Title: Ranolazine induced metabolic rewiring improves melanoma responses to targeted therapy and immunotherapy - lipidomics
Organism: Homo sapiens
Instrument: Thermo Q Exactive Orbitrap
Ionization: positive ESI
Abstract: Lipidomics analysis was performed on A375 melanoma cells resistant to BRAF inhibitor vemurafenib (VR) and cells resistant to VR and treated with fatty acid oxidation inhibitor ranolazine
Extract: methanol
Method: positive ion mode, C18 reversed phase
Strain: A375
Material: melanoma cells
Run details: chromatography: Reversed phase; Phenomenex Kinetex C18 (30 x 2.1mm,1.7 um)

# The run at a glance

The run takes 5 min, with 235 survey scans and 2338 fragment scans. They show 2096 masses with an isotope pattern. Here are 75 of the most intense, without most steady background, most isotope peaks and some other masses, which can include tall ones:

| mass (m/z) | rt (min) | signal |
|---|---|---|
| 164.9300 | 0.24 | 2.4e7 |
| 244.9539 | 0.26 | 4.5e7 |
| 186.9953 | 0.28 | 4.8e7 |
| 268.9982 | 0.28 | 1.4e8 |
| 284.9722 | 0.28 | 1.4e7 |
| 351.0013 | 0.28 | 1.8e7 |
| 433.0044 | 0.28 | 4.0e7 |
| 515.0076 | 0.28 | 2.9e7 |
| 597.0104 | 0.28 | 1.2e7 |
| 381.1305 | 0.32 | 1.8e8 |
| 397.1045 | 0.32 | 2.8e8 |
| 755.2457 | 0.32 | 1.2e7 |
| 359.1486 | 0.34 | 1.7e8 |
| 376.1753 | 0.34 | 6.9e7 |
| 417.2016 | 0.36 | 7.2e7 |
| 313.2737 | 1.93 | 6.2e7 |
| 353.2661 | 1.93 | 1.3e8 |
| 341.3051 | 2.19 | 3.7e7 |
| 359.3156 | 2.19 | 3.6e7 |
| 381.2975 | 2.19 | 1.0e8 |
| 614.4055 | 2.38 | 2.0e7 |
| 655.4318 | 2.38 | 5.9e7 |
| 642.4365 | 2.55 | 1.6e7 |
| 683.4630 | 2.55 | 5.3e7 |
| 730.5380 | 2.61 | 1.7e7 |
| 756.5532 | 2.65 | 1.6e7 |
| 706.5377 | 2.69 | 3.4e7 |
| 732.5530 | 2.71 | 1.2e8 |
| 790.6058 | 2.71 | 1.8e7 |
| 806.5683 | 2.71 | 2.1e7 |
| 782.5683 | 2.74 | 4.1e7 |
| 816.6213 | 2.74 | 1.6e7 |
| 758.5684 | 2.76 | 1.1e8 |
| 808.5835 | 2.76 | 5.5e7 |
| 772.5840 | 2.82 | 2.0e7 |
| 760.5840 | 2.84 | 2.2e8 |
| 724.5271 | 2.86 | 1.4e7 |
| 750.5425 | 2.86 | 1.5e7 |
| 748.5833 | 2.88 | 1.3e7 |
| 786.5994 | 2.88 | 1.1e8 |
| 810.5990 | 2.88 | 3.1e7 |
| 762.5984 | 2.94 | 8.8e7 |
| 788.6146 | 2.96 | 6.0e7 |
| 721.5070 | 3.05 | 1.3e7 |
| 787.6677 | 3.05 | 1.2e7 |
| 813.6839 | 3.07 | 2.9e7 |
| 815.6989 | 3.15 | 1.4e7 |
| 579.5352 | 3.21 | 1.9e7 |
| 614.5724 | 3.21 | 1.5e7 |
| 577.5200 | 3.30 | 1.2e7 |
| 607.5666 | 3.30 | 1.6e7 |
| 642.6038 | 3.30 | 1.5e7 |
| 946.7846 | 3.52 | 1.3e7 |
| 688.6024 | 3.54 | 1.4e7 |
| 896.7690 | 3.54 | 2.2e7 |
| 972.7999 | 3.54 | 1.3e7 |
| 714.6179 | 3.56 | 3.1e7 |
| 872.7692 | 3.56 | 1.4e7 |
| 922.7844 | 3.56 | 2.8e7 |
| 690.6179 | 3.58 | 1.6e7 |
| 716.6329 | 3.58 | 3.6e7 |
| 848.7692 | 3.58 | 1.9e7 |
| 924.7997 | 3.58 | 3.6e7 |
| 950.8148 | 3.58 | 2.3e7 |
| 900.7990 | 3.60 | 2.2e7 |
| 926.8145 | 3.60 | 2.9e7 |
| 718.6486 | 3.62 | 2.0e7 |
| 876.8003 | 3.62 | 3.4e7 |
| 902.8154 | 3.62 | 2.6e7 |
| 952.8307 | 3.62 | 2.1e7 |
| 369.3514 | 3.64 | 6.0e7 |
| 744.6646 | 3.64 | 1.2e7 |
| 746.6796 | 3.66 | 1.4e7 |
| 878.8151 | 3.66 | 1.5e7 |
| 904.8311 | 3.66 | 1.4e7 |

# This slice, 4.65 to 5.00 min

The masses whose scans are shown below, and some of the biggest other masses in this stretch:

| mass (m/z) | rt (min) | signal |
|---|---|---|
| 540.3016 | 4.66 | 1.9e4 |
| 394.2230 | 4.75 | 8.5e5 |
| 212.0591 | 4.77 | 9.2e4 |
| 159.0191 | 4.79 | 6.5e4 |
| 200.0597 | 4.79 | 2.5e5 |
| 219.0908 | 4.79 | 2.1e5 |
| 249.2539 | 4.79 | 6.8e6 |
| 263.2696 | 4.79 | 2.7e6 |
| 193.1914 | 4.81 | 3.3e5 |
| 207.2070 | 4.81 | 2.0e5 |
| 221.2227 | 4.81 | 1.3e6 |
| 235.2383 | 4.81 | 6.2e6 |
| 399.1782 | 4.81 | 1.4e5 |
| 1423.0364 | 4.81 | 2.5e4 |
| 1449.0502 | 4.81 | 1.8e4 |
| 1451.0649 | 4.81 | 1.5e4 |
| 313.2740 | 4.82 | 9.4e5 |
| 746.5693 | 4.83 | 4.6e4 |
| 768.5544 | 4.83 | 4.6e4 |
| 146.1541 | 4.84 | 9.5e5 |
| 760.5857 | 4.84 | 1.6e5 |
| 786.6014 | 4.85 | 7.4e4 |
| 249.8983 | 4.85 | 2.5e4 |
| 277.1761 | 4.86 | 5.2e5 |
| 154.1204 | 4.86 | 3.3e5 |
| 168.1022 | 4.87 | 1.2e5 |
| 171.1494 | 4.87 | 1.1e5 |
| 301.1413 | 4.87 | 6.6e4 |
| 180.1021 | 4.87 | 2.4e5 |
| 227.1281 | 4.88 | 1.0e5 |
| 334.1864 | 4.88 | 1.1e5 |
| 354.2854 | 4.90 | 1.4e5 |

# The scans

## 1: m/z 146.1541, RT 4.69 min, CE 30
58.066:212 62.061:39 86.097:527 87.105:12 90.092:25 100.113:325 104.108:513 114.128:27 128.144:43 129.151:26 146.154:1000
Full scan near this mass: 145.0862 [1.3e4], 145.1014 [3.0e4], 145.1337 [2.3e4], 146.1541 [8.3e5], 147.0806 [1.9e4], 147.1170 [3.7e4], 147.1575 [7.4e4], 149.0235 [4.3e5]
Likely formula C8H19NO ([M+H]+, ion C8H20NO+). Confidence 0.90. Likely class: Organonitrogen compounds.
Candidates for C8H19NO [M+H]+, with the chance of each: N-ethyl-N-propylpropan-1-amine oxide, CCC[N+]([O-])(CC)CCC, p=0.31 | CCCC[N+](C)([O-])CCC (in silico), p=0.06 | not listed, p=0.63

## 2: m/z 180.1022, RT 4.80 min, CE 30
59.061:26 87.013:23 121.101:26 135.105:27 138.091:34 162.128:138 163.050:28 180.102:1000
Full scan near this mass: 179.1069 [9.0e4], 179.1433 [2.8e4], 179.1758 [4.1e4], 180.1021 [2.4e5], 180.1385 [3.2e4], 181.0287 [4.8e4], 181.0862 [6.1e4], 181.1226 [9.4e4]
Mass differences fit C2H2O to 138.091. Ion formula probably C10H14NO2+.

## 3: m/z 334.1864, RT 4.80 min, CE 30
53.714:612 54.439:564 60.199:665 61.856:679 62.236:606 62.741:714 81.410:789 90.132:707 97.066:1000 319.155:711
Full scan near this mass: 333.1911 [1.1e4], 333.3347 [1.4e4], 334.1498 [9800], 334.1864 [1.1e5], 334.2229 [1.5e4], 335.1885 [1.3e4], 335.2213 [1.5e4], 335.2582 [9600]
Ion formula C15H28NO7+; adduct and structure open. A better scan would help confirm this. Much of the strong signal is not assigned to this ion.

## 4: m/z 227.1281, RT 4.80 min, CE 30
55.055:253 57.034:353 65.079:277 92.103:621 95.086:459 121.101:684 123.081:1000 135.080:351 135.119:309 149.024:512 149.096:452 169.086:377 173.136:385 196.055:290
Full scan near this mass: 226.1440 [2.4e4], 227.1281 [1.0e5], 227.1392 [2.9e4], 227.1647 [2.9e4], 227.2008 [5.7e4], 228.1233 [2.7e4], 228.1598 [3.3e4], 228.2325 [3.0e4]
Mass differences fit C5H8O4 to 95.086. Likely formula C12H18O4 ([M+H]+, ion C12H19O4+). A better scan would help confirm this. Confidence 0.90. The spectrum may be mixed.

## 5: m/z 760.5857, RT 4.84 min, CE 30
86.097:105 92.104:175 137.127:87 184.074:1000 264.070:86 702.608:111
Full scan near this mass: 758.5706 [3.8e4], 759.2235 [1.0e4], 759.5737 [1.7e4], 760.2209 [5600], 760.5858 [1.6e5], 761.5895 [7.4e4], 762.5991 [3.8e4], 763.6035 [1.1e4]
Assigned ions: 184.074 C5H15NO4P+, 86.097 C5H12N+. Lipid: PC 34:1 (C42H82NO8P, [M+H]+).

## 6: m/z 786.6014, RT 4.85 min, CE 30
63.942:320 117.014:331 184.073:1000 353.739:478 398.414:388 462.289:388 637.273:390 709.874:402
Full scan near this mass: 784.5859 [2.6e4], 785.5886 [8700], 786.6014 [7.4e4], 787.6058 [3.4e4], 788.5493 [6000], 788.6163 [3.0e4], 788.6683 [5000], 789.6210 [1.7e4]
[M+H]+ of PC 36:2, C44H84NO8P (rule-based lipid annotation).

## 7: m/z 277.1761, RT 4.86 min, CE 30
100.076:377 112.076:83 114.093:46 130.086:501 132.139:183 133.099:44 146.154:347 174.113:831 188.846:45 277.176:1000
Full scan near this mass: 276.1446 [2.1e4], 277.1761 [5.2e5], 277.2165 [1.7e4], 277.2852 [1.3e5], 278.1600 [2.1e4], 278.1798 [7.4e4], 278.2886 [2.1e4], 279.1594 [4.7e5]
Likely formula C12H24N2O5 ([M+H]+, ion C12H25N2O5+). Confidence 0.75.

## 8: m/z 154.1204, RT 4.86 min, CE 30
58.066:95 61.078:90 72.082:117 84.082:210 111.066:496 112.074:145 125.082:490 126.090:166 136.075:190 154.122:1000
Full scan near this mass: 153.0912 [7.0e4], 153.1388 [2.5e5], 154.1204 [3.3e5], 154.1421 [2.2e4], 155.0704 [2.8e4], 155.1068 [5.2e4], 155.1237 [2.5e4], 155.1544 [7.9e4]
Mass differences fit C2H4 to 126.090, C3H6 to 112.074. Ion formula probably C7H17NNaO+. A better scan would help confirm this. Confidence 0.71.
Candidates for C7H17NO [M+Na]+, with the chance of each: N,N-diethylpropan-2-amine oxide, CC[N+]([O-])(CC)C(C)C, p=0.18 | N,N-diethylpropan-1-amine oxide, CCC[N+]([O-])(CC)CC (in silico), p=0.05 | not listed, p=0.77

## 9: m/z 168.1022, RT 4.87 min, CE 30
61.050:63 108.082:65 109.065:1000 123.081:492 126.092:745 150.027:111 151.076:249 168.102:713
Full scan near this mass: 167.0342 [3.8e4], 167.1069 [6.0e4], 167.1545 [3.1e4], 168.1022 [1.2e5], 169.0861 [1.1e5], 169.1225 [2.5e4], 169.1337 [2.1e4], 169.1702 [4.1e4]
Likely formula C9H13NO2 ([M+H]+, ion C9H14NO2+). Confidence 0.76.
Candidates, with the chance of each: Azaspirodecanedione, O=C1CC2(CCCC2)CC(=O)N1 as [M+H]+, p=0.30 | p-Tolyl acetate, CC(=O)Oc1ccc(C)cc1 as [M+NH4]+, p=0.12 | o-Tolyl acetate, CC(=O)Oc1ccccc1C as [M+NH4]+, p=0.04 | not listed, p=0.54

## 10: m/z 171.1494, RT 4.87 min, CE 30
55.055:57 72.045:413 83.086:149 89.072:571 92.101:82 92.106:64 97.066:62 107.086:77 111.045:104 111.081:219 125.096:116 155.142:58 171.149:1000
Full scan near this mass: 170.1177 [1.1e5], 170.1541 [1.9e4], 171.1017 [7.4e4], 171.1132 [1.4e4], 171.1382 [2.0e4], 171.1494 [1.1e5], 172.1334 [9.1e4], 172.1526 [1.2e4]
Fragments: 111.081 C7H11O+, 89.072 C3H9N2O+, 72.045 C3H6NO+. Tentatively 3-Cyclohexyl-1,1-dimethylurea, CN(C)C(=O)NC1CCCCC1 (C9H18N2O, [M+H]+). Confidence 0.63. The spectrum may be mixed.
Candidates for C9H18N2O [M+H]+, with the chance of each: 3-Cyclohexyl-1,1-dimethylurea, CN(C)C(=O)NC1CCCCC1, p=0.63 | not listed, p=0.37

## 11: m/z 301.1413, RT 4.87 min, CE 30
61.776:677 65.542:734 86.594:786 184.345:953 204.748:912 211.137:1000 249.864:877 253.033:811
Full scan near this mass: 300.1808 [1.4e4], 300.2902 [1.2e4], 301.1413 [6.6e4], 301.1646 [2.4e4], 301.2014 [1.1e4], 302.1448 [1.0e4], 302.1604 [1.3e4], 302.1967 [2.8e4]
Ion formula probably C16H22NaO4+. A better scan would help confirm this. Much of the strong signal is not assigned to this ion. The spectrum may be mixed.

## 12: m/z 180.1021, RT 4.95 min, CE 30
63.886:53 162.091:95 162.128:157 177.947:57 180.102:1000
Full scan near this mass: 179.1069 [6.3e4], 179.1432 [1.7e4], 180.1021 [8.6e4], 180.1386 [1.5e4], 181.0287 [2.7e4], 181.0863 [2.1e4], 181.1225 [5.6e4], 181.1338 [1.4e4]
Ion formula probably C10H14NO2+.

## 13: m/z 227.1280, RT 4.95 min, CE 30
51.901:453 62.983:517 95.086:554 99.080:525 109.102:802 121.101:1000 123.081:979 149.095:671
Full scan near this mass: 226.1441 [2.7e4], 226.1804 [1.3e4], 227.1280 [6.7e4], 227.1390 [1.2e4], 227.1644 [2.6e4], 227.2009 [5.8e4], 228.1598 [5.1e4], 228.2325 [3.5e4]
Mass differences fit C5H8O4 to 95.086. Ion formula probably C12H19O4+. Confidence 0.90. The spectrum may be mixed.

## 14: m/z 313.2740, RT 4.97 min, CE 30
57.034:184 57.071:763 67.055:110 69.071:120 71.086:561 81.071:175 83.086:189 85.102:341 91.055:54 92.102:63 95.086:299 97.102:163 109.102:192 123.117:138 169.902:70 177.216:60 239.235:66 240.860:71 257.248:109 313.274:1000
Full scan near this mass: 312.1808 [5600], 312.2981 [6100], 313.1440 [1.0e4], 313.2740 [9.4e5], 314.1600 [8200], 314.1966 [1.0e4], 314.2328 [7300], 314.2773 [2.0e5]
Assigned product ions: 109.102 C8H13+, 95.086 C7H11+, 85.102 C6H13+, 83.086 C6H11+, 71.086 C5H11+, 57.071 C4H9+. Probably MG 16:0, C19H38O4, as [M+H-H2O]+. Confidence 0.83.

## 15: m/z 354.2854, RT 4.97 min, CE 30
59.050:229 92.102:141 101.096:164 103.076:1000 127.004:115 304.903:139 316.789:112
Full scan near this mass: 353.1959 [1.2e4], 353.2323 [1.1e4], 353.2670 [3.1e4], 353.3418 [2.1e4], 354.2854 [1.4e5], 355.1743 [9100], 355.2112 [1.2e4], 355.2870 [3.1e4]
Ion formula probably C17H40NO6+. Confidence 0.71.
Candidates for C17H36O6 [M+NH4]+, with the chance of each: CCCCCCOCCOCCOCCOCCOCCOC, p=0.11 | 1,7-bis[2-(2-methoxyethoxy)ethoxy]heptane, COCCOCCOCCCCCCCOCCOCCOC, p=0.03 | not listed, p=0.86

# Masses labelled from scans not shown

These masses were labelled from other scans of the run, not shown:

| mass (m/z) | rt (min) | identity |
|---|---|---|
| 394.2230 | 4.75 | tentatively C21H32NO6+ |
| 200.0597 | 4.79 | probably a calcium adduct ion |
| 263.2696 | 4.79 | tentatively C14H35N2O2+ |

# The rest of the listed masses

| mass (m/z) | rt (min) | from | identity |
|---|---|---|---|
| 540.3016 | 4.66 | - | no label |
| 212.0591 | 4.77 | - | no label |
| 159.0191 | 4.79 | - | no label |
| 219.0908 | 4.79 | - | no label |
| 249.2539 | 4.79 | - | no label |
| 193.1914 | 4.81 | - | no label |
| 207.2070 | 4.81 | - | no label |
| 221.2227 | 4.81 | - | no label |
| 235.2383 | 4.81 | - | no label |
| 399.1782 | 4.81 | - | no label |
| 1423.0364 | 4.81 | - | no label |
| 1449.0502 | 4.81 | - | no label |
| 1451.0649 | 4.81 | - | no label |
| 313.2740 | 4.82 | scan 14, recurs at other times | likely MG 16:0, C19H38O4 [M+H-H2O]+ (perhaps background, or a peak's tail) |
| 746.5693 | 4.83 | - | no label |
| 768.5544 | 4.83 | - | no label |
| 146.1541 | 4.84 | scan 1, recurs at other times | probably C8H19NO [M+H]+ (perhaps background, or a peak's tail) |
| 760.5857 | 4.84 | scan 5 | PC 34:1, C42H82NO8P [M+H]+ |
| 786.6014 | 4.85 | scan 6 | PC 36:2, C44H84NO8P [M+H]+ |
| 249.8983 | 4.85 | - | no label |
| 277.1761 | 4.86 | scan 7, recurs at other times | probably C12H24N2O5 [M+H]+ (perhaps background, or a peak's tail) |
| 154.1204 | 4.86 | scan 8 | tentatively C7H17NNaO+ |
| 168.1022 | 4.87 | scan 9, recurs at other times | probably C9H13NO2 [M+H]+ (perhaps background, or a peak's tail) |
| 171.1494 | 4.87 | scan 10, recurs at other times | tentatively 3-Cyclohexyl-1,1-dimethylurea, C9H18N2O [M+H]+ (the spectrum may be mixed) (perhaps background, or a peak's tail) |
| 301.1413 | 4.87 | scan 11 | tentatively C16H22NaO4+ (the spectrum may be mixed) |
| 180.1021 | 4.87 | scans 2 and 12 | tentatively C10H14NO2+ |
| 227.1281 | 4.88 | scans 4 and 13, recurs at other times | probably C12H18O4 [M+H]+ (the spectrum may be mixed) (perhaps background, or a peak's tail) |
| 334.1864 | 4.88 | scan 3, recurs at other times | probably C15H28NO7+ (the spectrum may be mixed) (perhaps background, or a peak's tail) |
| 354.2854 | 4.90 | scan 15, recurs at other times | tentatively C17H40NO6+ (perhaps background, or a peak's tail) |